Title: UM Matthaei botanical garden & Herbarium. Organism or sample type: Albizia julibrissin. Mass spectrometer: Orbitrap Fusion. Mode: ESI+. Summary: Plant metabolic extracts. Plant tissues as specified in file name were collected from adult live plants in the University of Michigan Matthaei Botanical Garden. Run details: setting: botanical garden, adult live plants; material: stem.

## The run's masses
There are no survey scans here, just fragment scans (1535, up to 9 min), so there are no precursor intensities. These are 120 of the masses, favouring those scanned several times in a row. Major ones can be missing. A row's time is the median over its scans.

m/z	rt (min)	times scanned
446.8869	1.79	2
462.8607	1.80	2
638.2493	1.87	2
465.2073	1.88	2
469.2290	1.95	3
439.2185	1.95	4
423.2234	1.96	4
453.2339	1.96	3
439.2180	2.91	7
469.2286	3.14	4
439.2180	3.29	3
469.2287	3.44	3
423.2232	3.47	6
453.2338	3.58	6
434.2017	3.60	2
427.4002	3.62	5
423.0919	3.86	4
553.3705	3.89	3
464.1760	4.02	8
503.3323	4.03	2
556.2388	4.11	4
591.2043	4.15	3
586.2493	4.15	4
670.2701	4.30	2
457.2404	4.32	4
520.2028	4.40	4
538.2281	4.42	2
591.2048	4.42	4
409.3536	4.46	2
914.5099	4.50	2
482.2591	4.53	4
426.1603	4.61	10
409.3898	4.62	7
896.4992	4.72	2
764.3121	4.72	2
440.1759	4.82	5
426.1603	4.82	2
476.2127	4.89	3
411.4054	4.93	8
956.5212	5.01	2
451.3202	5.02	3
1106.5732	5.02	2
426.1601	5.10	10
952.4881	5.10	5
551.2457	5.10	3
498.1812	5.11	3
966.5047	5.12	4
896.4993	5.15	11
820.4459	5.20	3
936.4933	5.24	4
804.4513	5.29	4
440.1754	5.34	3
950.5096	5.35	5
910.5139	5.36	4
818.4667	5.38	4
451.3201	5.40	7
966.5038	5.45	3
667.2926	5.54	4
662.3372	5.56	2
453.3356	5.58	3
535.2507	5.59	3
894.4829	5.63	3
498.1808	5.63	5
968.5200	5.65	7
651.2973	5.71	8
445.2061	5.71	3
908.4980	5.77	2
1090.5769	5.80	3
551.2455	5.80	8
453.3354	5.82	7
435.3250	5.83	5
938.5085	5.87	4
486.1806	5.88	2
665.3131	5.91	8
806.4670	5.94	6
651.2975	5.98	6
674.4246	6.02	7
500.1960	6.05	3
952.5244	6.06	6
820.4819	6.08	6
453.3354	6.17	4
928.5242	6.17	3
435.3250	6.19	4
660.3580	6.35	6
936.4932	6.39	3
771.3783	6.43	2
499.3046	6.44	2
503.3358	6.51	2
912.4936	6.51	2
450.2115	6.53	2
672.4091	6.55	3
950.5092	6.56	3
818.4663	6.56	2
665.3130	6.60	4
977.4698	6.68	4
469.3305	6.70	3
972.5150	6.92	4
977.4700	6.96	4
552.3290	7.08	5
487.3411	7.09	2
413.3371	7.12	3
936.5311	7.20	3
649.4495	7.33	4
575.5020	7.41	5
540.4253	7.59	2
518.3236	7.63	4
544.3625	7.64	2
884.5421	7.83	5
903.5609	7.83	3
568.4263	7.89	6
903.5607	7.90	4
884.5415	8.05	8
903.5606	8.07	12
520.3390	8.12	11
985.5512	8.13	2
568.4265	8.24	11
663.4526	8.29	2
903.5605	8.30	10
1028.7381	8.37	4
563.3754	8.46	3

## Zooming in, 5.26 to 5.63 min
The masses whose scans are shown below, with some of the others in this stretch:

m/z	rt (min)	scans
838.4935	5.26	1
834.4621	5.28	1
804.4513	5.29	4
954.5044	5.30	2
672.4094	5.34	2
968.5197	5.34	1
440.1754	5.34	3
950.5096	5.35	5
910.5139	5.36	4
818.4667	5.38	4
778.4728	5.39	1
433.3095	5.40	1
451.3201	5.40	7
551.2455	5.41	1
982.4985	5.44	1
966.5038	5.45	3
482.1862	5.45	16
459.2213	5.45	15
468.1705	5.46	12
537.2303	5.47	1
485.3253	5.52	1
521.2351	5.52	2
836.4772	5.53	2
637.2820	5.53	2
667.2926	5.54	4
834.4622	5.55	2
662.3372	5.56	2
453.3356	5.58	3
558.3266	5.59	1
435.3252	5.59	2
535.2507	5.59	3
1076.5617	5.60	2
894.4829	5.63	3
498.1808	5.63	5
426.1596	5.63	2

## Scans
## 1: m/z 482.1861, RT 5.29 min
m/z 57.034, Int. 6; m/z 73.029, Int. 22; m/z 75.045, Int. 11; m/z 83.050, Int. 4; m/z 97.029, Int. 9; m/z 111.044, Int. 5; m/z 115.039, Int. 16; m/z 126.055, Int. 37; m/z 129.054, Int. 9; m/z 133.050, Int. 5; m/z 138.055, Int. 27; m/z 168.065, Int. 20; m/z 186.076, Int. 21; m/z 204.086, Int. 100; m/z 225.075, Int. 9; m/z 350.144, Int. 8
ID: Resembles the [M+H-H2O]+ spectrum of Glycan Le-A Trisaccharide (CC(=O)NC1C(O)OC(CO)C(OC2OC(C)C(O)C(O)C2O)C1OC1OC(CO)C(O)C(O)C1O, m/z 512.1974); the precursor differs by -CH2O. Ion formula C19H32NO13+. The link is tentative.
Peaks:
97.029 = C5H5O2+
111.044 = C6H7O2+
115.039 = C5H7O3+
126.055 = C6H8NO2+
138.055 = C7H8NO2+
168.065 = C8H10NO3+
186.076 = C8H12NO4+
204.086 = C8H14NO5+

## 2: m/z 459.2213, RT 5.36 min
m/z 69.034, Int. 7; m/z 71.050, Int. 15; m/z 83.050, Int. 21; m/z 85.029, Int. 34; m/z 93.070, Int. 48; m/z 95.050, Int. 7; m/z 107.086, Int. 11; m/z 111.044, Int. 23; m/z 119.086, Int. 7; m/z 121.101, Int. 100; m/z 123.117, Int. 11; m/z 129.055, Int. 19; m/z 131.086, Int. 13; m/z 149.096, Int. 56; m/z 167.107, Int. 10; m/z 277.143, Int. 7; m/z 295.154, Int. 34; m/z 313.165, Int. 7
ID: Tentative formulas, best first: C22H35O10+, score 0.54. If right, neutral C22H34O10, [M+H]+. Assuming C22H35O10+: assigned ions: 313.165 C16H25O6+, 295.154 C16H23O5+, 277.143 C16H21O4+, 167.107 C10H15O2+, 149.096 C10H13O+, 131.086 C10H11+, 129.055 C6H9O3+, 123.117 C9H15+, 121.101 C9H13+, 119.086 C9H11+, 111.044 C6H7O2+, 107.086 C8H11+, 95.050 C6H7O+, 93.070 C7H9+, 85.029 C4H5O2+, 83.050 C5H7O+, 71.050 C4H7O+, 69.034 C4H5O+. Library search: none.

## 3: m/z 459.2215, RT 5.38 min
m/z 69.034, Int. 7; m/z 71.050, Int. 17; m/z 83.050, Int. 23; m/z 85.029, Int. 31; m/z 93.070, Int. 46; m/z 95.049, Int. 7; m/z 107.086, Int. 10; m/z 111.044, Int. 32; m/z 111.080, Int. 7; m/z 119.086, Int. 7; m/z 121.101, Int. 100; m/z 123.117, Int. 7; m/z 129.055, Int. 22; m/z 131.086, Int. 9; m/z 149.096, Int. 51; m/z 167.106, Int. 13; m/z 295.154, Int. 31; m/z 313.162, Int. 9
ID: Tentative formulas, best first: C22H35O10+, score 0.79. If right, neutral C22H34O10, [M+H]+. Assuming C22H35O10+: assigned ions: 295.154 C16H23O5+, 167.106 C10H15O2+, 149.096 C10H13O+, 131.086 C10H11+, 129.055 C6H9O3+, 123.117 C9H15+, 121.101 C9H13+, 119.086 C9H11+, 111.080 C7H11O+, 111.044 C6H7O2+, 107.086 C8H11+, 95.049 C6H7O+, 93.070 C7H9+, 85.029 C4H5O2+, 83.050 C5H7O+, 71.050 C4H7O+, 69.034 C4H5O+. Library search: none.

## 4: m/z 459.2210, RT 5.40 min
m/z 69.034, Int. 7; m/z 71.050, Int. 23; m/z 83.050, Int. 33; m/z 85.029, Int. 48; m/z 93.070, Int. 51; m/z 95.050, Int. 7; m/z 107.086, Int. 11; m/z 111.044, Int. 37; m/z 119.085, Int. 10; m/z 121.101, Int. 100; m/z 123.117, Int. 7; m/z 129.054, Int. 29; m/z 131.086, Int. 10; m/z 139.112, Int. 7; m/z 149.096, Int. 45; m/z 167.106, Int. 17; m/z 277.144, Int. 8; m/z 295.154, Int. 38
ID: Low-mass fragments fit 139.112 C9H15O+, 131.086 C10H11+, 129.054 C6H9O3+, 123.117 C9H15+, 121.101 C9H13+, 119.085 C9H11+, 111.044 C6H7O2+, 107.086 C8H11+, 95.050 C6H7O+, 93.070 C7H9+, 85.029 C4H5O2+, 83.050 C5H7O+, 71.050 C4H7O+. Tentative formulas, best first: C22H35O10+, score 0.40. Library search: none.

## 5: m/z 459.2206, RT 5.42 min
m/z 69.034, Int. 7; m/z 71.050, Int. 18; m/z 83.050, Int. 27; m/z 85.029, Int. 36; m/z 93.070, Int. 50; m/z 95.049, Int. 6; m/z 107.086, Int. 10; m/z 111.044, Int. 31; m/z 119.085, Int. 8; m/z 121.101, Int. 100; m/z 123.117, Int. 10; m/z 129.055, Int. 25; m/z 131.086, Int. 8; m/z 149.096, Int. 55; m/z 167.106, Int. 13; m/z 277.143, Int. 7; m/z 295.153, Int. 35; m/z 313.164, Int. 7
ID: Tentative formulas, best first: C22H35O10+, score 0.55; C26H35O5S+, score 0.24; C17H35N2O12+, score 0.11. If right, neutral C22H34O10, [M+H]+. Assuming C22H35O10+: assigned ions: 313.164 C16H25O6+, 295.153 C16H23O5+, 277.143 C16H21O4+, 167.106 C10H15O2+, 149.096 C10H13O+, 131.086 C10H11+, 129.055 C6H9O3+, 123.117 C9H15+, 121.101 C9H13+, 119.085 C9H11+, 111.044 C6H7O2+, 107.086 C8H11+, 95.049 C6H7O+, 93.070 C7H9+, 85.029 C4H5O2+, 83.050 C5H7O+, 71.050 C4H7O+, 69.034 C4H5O+. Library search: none.

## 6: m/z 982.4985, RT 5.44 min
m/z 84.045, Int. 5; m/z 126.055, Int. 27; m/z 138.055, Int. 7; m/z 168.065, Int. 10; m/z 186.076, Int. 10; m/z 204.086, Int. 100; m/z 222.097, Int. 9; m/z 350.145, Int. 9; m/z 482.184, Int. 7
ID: Ion formula probably C49H76NO19+. Confidence 0.53.
Peaks:
84.045 = C4H6NO+
126.055 = C6H8NO2+
138.055 = C7H8NO2+
168.065 = C8H10NO3+
186.076 = C8H12NO4+
204.086 = C8H14NO5+
222.097 = C8H16NO6+
350.145 = C14H24NO9+
482.184 = C19H32NO13+

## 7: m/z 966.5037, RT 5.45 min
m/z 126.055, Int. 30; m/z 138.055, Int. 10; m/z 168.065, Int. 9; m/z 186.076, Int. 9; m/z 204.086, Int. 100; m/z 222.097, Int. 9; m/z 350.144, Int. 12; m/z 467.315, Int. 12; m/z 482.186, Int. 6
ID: Low-mass fragments fit 138.055 C7H8NO2+, 126.055 C6H8NO2+. No confident formula. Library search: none.

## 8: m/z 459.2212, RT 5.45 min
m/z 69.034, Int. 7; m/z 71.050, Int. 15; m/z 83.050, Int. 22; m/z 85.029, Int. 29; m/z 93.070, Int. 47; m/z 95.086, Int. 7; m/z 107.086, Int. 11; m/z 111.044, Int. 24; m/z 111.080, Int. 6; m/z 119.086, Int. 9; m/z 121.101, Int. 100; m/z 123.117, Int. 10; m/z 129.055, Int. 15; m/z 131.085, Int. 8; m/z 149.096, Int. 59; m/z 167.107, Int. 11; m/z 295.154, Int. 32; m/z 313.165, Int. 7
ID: Tentative formulas, best first: C22H35O10+, score 0.50. If right, neutral C22H34O10, [M+H]+. Assuming C22H35O10+: assigned product ions: 313.165 C16H25O6+, 295.154 C16H23O5+, 167.107 C10H15O2+, 149.096 C10H13O+, 131.085 C10H11+, 129.055 C6H9O3+, 123.117 C9H15+, 121.101 C9H13+, 119.086 C9H11+, 111.080 C7H11O+, 111.044 C6H7O2+, 107.086 C8H11+, 95.086 C7H11+, 93.070 C7H9+, 85.029 C4H5O2+, 83.050 C5H7O+, 71.050 C4H7O+, 69.034 C4H5O+. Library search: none.

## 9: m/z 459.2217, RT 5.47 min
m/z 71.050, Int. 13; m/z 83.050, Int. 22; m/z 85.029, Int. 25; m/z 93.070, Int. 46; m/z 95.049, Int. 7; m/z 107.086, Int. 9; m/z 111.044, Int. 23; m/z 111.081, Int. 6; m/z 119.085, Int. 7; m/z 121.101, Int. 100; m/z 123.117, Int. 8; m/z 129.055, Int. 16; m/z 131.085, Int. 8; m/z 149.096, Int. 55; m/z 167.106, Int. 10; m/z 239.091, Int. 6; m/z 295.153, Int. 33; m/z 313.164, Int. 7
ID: Ion formula probably C22H35O10+. This ion alone may not settle the call. Confidence 0.63.
Peaks:
71.050 = C4H7O+
83.050 = C5H7O+
85.029 = C4H5O2+
93.070 = C7H9+
95.049 = C6H7O+
107.086 = C8H11+
111.044 = C6H7O2+
111.081 = C7H11O+
119.085 = C9H11+
121.101 = C9H13+
123.117 = C9H15+
129.055 = C6H9O3+
131.085 = C10H11+
149.096 = C10H13O+
167.106 = C10H15O2+
239.091 = C12H15O5+
295.153 = C16H23O5+
313.164 = C16H25O6+

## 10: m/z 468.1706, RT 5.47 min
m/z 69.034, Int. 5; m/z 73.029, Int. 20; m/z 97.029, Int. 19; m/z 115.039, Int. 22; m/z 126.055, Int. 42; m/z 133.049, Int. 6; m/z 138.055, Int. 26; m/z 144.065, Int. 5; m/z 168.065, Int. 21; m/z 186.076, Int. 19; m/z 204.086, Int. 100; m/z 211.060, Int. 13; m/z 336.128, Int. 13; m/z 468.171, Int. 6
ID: Ion formula C18H30NO13+; adduct and structure open. Confidence 0.97. Likely class: Organooxygen compounds.
Peaks:
69.034 = C4H5O+
73.029 = C3H5O2+
97.029 = C5H5O2+
115.039 = C5H7O3+
126.055 = C6H8NO2+
133.049 = C5H9O4+
138.055 = C7H8NO2+
144.065 = C6H10NO3+
168.065 = C8H10NO3+
186.076 = C8H12NO4+
204.086 = C8H14NO5+
211.060 = C10H11O5+
336.128 = C13H22NO9+
468.171 = C18H30NO13+ precursor

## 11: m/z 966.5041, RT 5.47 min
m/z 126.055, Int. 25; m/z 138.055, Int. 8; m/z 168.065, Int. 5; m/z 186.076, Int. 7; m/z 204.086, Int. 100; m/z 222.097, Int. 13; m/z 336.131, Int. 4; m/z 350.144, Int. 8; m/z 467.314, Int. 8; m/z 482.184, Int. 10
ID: Ion formula probably C49H76NO18+. This ion alone may not settle the call. Confidence 0.59.
Peaks:
126.055 = C6H8NO2+
138.055 = C7H8NO2+
168.065 = C8H10NO3+
186.076 = C8H12NO4+
204.086 = C8H14NO5+
222.097 = C8H16NO6+
350.144 = C14H24NO9+
467.314 = C30H43O4+
482.184 = C19H32NO13+

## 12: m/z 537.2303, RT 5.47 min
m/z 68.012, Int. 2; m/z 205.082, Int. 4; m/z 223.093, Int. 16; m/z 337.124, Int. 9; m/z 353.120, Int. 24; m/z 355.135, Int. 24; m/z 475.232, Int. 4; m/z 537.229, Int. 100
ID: Ion formula probably C25H38NaO11+. Confidence 0.57.
Peaks:
205.082 = C10H14NaO3+
223.093 = C10H16NaO4+
337.124 = C15H22NaO7+
353.120 = C15H22NaO8+
355.135 = C15H24NaO8+
475.232 = C24H36NaO8+
537.229 = C25H38NaO11+ precursor

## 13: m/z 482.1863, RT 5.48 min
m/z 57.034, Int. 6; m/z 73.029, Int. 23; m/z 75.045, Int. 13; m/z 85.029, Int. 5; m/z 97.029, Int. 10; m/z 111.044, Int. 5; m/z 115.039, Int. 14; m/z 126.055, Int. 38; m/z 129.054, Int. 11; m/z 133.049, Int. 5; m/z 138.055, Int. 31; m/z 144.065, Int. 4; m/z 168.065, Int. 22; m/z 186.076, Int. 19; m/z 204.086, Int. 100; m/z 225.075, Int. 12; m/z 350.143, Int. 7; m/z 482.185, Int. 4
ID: Level 3: related to the [M+H-H2O]+ ion of Glycan Le-A Trisaccharide, CC(=O)NC1C(O)OC(CO)C(OC2OC(C)C(O)C(O)C2O)C1OC1OC(CO)C(O)C(O)C1O, with -CH2O (-30.0106 Da). Ion formula C19H32NO13+. The scaffold is a hypothesis.
Peaks:
97.029 = C5H5O2+
111.044 = C6H7O2+
115.039 = C5H7O3+
126.055 = C6H8NO2+
138.055 = C7H8NO2+
144.065 = C6H10NO3+
168.065 = C8H10NO3+
186.076 = C8H12NO4+
204.086 = C8H14NO5+
482.185 = C19H32NO13+ precursor

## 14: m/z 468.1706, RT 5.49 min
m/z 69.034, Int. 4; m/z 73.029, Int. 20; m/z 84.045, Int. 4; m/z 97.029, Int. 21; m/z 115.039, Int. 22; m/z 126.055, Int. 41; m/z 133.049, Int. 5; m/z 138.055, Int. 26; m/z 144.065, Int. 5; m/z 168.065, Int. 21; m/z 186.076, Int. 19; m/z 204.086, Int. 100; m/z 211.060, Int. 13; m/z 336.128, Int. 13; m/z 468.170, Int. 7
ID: Ion formula C18H30NO13+; adduct and structure open. Confidence 0.97. Likely class: Organooxygen compounds.
Peaks:
69.034 = C4H5O+
73.029 = C3H5O2+
84.045 = C4H6NO+
97.029 = C5H5O2+
115.039 = C5H7O3+
126.055 = C6H8NO2+
133.049 = C5H9O4+
138.055 = C7H8NO2+
144.065 = C6H10NO3+
168.065 = C8H10NO3+
186.076 = C8H12NO4+
204.086 = C8H14NO5+
211.060 = C10H11O5+
336.128 = C13H22NO9+
468.170 = C18H30NO13+ precursor

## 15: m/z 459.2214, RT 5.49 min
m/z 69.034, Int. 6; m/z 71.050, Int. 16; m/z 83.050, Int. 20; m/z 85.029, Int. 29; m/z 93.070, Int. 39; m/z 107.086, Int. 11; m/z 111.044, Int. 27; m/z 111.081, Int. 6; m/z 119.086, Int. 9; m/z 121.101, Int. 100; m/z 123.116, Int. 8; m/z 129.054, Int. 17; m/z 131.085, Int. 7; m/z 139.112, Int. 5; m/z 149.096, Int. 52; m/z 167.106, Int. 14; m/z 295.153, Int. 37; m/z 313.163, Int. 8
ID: Tentative formulas, best first: C22H35O10+, score 0.77. If right, neutral C22H34O10, [M+H]+. Assuming C22H35O10+: assigned product ions: 313.163 C16H25O6+, 295.153 C16H23O5+, 167.106 C10H15O2+, 149.096 C10H13O+, 139.112 C9H15O+, 131.085 C10H11+, 129.054 C6H9O3+, 123.116 C9H15+, 121.101 C9H13+, 119.086 C9H11+, 111.081 C7H11O+, 111.044 C6H7O2+, 107.086 C8H11+, 93.070 C7H9+, 85.029 C4H5O2+, 83.050 C5H7O+, 71.050 C4H7O+, 69.034 C4H5O+. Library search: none.

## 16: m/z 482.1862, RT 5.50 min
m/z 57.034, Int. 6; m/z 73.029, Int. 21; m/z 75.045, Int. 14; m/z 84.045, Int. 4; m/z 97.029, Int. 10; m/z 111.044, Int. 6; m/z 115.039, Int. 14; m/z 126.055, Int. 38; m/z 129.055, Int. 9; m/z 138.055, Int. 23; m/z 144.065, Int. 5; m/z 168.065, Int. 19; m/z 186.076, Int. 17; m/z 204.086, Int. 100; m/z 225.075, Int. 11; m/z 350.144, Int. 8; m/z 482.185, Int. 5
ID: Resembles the [M+H-H2O]+ spectrum of Glycan Le-A Trisaccharide (CC(=O)NC1C(O)OC(CO)C(OC2OC(C)C(O)C(O)C2O)C1OC1OC(CO)C(O)C(O)C1O, m/z 512.1974); the precursor differs by -CH2O. Ion formula C19H32NO13+. Treat the relationship as a lead only.
Peaks:
97.029 = C5H5O2+
111.044 = C6H7O2+
115.039 = C5H7O3+
126.055 = C6H8NO2+
138.055 = C7H8NO2+
144.065 = C6H10NO3+
168.065 = C8H10NO3+
186.076 = C8H12NO4+
204.086 = C8H14NO5+
482.185 = C19H32NO13+ precursor

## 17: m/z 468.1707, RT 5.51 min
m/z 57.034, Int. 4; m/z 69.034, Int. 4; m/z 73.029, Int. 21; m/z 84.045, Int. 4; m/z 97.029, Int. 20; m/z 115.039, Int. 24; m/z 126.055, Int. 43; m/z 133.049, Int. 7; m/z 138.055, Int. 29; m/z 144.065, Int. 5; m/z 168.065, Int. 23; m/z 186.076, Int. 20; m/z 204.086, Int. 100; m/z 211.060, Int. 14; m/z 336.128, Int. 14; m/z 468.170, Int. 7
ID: Ion formula C18H30NO13+; adduct and structure open. Confidence 0.97. Likely class: Organooxygen compounds.
Peaks:
57.034 = C3H5O+
69.034 = C4H5O+
73.029 = C3H5O2+
84.045 = C4H6NO+
97.029 = C5H5O2+
115.039 = C5H7O3+
126.055 = C6H8NO2+
133.049 = C5H9O4+
138.055 = C7H8NO2+
144.065 = C6H10NO3+
168.065 = C8H10NO3+
186.076 = C8H12NO4+
204.086 = C8H14NO5+
211.060 = C10H11O5+
336.128 = C13H22NO9+
468.170 = C18H30NO13+ precursor

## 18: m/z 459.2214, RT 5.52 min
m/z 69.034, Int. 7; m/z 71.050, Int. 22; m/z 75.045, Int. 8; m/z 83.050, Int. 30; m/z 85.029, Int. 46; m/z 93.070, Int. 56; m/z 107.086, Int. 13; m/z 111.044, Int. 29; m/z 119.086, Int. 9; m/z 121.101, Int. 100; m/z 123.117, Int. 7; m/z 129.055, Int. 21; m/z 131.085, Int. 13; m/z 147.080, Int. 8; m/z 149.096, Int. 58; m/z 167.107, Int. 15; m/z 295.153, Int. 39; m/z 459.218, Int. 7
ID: Tentative formulas, best first: C22H35O10+, score 0.54. If right, neutral C22H34O10, [M+H]+. Assuming C22H35O10+: assigned product ions: 295.153 C16H23O5+, 167.107 C10H15O2+, 149.096 C10H13O+, 147.080 C10H11O+, 131.085 C10H11+, 129.055 C6H9O3+, 123.117 C9H15+, 121.101 C9H13+, 119.086 C9H11+, 111.044 C6H7O2+, 107.086 C8H11+, 93.070 C7H9+, 85.029 C4H5O2+, 83.050 C5H7O+, 75.045 C3H7O2+, 71.050 C4H7O+, 69.034 C4H5O+. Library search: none.

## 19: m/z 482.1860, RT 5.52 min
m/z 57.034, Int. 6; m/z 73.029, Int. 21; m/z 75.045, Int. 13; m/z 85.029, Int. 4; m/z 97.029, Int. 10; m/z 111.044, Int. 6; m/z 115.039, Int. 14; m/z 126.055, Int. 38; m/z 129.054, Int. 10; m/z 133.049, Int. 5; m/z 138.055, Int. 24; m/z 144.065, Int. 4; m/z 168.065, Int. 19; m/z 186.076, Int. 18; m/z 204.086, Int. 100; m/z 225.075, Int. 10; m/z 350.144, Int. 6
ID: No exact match. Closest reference: Glycan Le-A Trisaccharide, CC(=O)NC1C(O)OC(CO)C(OC2OC(C)C(O)C(O)C2O)C1OC1OC(CO)C(O)C(O)C1O ([M+H-H2O]+ 512.1974), shifted by -30.0106 (-CH2O). That gives C19H32NO13+. Treat the relationship as a lead only.
Peaks:
97.029 = C5H5O2+
111.044 = C6H7O2+
115.039 = C5H7O3+
126.055 = C6H8NO2+
138.055 = C7H8NO2+
144.065 = C6H10NO3+
168.065 = C8H10NO3+
186.076 = C8H12NO4+
204.086 = C8H14NO5+

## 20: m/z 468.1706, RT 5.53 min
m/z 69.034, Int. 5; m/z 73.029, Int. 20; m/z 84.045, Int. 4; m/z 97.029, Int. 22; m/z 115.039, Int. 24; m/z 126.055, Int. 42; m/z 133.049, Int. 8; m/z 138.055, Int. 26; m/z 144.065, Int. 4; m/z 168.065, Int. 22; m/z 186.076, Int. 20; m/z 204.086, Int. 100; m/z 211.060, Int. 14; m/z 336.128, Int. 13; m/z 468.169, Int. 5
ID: Ion formula C18H30NO13+; adduct and structure open. Confidence 0.97. Likely class: Organooxygen compounds.
Peaks:
69.034 = C4H5O+
73.029 = C3H5O2+
84.045 = C4H6NO+
97.029 = C5H5O2+
115.039 = C5H7O3+
126.055 = C6H8NO2+
133.049 = C5H9O4+
138.055 = C7H8NO2+
144.065 = C6H10NO3+
168.065 = C8H10NO3+
186.076 = C8H12NO4+
204.086 = C8H14NO5+
211.060 = C10H11O5+
336.128 = C13H22NO9+
468.169 = C18H30NO13+ precursor

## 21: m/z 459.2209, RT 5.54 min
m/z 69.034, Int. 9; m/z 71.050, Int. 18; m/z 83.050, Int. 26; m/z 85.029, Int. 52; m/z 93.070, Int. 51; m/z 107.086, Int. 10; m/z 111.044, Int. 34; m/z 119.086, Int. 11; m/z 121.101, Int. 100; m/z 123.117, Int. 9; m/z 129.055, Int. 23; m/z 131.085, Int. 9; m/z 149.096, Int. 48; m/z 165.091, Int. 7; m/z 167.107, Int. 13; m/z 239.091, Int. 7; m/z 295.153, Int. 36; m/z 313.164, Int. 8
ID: Ion formula probably C22H35O10+. This ion alone may not settle the call. Confidence 0.62.
Peaks:
69.034 = C4H5O+
71.050 = C4H7O+
83.050 = C5H7O+
85.029 = C4H5O2+
93.070 = C7H9+
107.086 = C8H11+
111.044 = C6H7O2+
119.086 = C9H11+
121.101 = C9H13+
123.117 = C9H15+
129.055 = C6H9O3+
131.085 = C10H11+
149.096 = C10H13O+
165.091 = C10H13O2+
167.107 = C10H15O2+
239.091 = C12H15O5+
295.153 = C16H23O5+
313.164 = C16H25O6+

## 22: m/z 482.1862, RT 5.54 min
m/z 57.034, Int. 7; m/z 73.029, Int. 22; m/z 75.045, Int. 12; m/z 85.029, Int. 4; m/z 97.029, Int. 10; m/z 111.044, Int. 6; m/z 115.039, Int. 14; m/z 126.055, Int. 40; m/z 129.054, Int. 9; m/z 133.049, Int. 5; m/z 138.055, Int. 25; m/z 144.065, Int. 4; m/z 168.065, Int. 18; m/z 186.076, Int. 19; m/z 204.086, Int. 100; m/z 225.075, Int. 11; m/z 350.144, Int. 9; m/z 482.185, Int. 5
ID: Level 3: related to the [M+H-H2O]+ ion of Glycan Le-A Trisaccharide, CC(=O)NC1C(O)OC(CO)C(OC2OC(C)C(O)C(O)C2O)C1OC1OC(CO)C(O)C(O)C1O, with -CH2O (-30.0106 Da). Ion formula C19H32NO13+. Treat the relationship as a lead only.
Peaks:
97.029 = C5H5O2+
111.044 = C6H7O2+
115.039 = C5H7O3+
126.055 = C6H8NO2+
138.055 = C7H8NO2+
144.065 = C6H10NO3+
168.065 = C8H10NO3+
186.076 = C8H12NO4+
204.086 = C8H14NO5+
482.185 = C19H32NO13+ precursor

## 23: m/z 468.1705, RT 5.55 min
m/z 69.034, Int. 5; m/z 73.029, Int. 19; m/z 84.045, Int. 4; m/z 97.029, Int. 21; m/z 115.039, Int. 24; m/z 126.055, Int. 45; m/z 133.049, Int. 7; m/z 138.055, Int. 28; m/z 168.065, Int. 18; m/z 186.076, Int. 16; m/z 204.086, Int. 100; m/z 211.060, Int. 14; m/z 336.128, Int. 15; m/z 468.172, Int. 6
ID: Ion formula C18H30NO13+; adduct and structure open. Confidence 0.97. Likely class: Organooxygen compounds.
Peaks:
69.034 = C4H5O+
73.029 = C3H5O2+
84.045 = C4H6NO+
97.029 = C5H5O2+
115.039 = C5H7O3+
126.055 = C6H8NO2+
133.049 = C5H9O4+
138.055 = C7H8NO2+
168.065 = C8H10NO3+
186.076 = C8H12NO4+
204.086 = C8H14NO5+
211.060 = C10H11O5+
336.128 = C13H22NO9+
468.172 = C18H30NO13+ precursor

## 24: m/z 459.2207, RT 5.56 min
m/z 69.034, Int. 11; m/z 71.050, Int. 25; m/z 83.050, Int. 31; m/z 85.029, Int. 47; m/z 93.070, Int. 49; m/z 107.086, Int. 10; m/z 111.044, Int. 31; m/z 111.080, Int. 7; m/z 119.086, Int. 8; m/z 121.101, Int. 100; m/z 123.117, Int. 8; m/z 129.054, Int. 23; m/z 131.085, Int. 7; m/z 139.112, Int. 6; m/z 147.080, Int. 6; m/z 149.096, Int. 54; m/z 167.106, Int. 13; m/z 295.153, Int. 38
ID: Low-mass fragments fit 139.112 C9H15O+, 131.085 C10H11+, 123.117 C9H15+, 121.101 C9H13+, 119.086 C9H11+, 111.080 C7H11O+, 111.044 C6H7O2+, 107.086 C8H11+, 93.070 C7H9+, 85.029 C4H5O2+, 83.050 C5H7O+, 71.050 C4H7O+, 69.034 C4H5O+. Tentative formulas, best first: C22H35O10+, score 0.34. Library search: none.

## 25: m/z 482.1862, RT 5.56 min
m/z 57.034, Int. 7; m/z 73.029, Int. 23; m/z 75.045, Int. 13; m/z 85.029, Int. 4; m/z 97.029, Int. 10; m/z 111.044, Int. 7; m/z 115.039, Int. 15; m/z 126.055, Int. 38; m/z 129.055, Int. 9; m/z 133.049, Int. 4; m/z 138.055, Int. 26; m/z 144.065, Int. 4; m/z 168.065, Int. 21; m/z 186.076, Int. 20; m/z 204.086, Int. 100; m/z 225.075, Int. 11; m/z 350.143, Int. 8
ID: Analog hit: Glycan Le-A Trisaccharide | CC(=O)NC1C(O)OC(CO)C(OC2OC(C)C(O)C(O)C2O)C1OC1OC(CO)C(O)C(O)C1O | [M+H-H2O]+ | delta -30.0106 | -CH2O. That gives C19H32NO13+. The scaffold is a hypothesis.
Peaks:
97.029 = C5H5O2+
111.044 = C6H7O2+
115.039 = C5H7O3+
126.055 = C6H8NO2+
138.055 = C7H8NO2+
144.065 = C6H10NO3+
168.065 = C8H10NO3+
186.076 = C8H12NO4+
204.086 = C8H14NO5+

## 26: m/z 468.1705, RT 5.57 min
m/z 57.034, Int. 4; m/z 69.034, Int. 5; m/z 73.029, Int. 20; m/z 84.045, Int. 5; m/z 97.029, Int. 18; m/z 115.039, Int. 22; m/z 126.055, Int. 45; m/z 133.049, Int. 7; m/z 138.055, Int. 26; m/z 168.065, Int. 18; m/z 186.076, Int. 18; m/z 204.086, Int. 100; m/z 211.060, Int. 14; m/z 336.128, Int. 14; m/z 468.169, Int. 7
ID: Ion formula C18H30NO13+; adduct and structure open. Confidence 0.97. Likely class: Organooxygen compounds.
Peaks:
57.034 = C3H5O+
69.034 = C4H5O+
73.029 = C3H5O2+
84.045 = C4H6NO+
97.029 = C5H5O2+
115.039 = C5H7O3+
126.055 = C6H8NO2+
133.049 = C5H9O4+
138.055 = C7H8NO2+
168.065 = C8H10NO3+
186.076 = C8H12NO4+
204.086 = C8H14NO5+
211.060 = C10H11O5+
336.128 = C13H22NO9+
468.169 = C18H30NO13+ precursor

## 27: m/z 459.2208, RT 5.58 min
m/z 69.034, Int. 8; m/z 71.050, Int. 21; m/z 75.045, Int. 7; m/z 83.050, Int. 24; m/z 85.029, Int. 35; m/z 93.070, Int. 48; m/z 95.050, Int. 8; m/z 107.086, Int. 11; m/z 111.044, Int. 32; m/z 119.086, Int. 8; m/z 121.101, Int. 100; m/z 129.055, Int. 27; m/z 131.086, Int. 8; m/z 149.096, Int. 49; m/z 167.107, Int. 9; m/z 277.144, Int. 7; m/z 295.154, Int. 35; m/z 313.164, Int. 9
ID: Ion formula probably C22H35O10+. A better scan would help confirm this. Confidence 0.67.
Peaks:
69.034 = C4H5O+
71.050 = C4H7O+
75.045 = C3H7O2+
83.050 = C5H7O+
85.029 = C4H5O2+
93.070 = C7H9+
95.050 = C6H7O+
107.086 = C8H11+
111.044 = C6H7O2+
119.086 = C9H11+
121.101 = C9H13+
129.055 = C6H9O3+
131.086 = C10H11+
149.096 = C10H13O+
167.107 = C10H15O2+
277.144 = C16H21O4+
295.154 = C16H23O5+
313.164 = C16H25O6+
Possible structures for C22H34O10 [M+H]+ (probability):
CC1=CC(=O)CC(C)(C)C1CCC(C)OC1OC(COC(=O)CC(=O)O)C(O)C(O)C1O: 0.19
something else: 0.81

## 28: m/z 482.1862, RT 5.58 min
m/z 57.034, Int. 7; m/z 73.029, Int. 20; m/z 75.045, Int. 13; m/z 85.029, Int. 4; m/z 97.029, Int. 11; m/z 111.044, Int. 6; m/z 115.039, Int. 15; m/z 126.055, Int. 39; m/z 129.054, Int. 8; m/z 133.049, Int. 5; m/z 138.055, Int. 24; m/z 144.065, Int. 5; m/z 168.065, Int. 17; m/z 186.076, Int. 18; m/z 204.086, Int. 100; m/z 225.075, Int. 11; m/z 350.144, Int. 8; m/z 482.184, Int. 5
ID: Ion formula C19H32NO13+; adduct and structure open. Confidence 1.00. Likely class: Organooxygen compounds.
Peaks:
57.034 = C3H5O+
73.029 = C3H5O2+
75.045 = C3H7O2+
85.029 = C4H5O2+
97.029 = C5H5O2+
111.044 = C6H7O2+
115.039 = C5H7O3+
126.055 = C6H8NO2+
129.054 = C6H9O3+
133.049 = C5H9O4+
138.055 = C7H8NO2+
144.065 = C6H10NO3+
168.065 = C8H10NO3+
186.076 = C8H12NO4+
204.086 = C8H14NO5+
225.075 = C11H13O5+
350.144 = C14H24NO9+
482.184 = C19H32NO13+ precursor

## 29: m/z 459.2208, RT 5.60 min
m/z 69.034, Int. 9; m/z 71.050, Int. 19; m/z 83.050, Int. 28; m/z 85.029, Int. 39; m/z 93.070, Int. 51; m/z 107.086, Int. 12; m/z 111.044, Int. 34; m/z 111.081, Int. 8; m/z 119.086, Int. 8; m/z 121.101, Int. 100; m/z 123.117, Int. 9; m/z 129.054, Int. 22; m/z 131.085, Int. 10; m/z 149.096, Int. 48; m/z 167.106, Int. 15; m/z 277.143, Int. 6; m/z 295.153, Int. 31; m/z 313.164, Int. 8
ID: Ion formula probably C22H35O10+. This ion alone may not settle the call. Confidence 0.53.
Peaks:
69.034 = C4H5O+
71.050 = C4H7O+
83.050 = C5H7O+
85.029 = C4H5O2+
93.070 = C7H9+
107.086 = C8H11+
111.044 = C6H7O2+
111.081 = C7H11O+
119.086 = C9H11+
121.101 = C9H13+
123.117 = C9H15+
129.054 = C6H9O3+
131.085 = C10H11+
149.096 = C10H13O+
167.106 = C10H15O2+
277.143 = C16H21O4+
295.153 = C16H23O5+
313.164 = C16H25O6+

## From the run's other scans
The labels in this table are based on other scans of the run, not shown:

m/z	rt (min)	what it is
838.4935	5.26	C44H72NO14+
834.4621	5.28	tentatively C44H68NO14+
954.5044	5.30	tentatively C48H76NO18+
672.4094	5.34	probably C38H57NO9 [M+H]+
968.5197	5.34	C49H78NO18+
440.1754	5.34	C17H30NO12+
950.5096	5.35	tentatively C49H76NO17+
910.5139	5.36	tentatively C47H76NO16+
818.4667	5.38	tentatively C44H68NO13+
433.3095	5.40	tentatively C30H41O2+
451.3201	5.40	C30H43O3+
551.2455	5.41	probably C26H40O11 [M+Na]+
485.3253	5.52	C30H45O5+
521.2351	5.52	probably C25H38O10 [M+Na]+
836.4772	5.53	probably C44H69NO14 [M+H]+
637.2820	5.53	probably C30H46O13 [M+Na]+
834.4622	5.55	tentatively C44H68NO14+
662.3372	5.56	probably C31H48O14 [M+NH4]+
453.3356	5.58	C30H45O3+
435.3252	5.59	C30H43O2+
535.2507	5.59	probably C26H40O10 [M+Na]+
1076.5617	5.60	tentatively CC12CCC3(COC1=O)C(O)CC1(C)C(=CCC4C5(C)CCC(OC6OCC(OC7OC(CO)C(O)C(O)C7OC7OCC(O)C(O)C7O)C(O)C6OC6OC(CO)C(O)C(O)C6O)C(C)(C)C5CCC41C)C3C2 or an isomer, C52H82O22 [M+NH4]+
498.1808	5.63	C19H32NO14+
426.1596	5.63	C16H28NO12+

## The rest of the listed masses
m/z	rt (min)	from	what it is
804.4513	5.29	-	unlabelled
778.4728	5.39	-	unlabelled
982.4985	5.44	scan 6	tentatively C49H76NO19+
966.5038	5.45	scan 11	tentatively C49H76NO18+
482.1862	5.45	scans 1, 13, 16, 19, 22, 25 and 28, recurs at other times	C19H32NO13+ (perhaps background, or a peak's tail)
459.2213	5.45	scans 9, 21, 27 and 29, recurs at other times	tentatively C22H35O10+ (perhaps background, or a peak's tail)
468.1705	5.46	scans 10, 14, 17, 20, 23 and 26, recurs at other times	C18H30NO13+ (perhaps background, or a peak's tail)
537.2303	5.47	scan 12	tentatively C25H38NaO11+
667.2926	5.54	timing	probably [M+Na]+ of the molecule that gives 662.3372 (C31H48O14)
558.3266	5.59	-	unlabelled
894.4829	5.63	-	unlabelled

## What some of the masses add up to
- At 5.56 min, 2 masses probably come from one molecule, C31H48O14: 662.3372 [M+NH4]+ and 667.2926 [M+Na]+.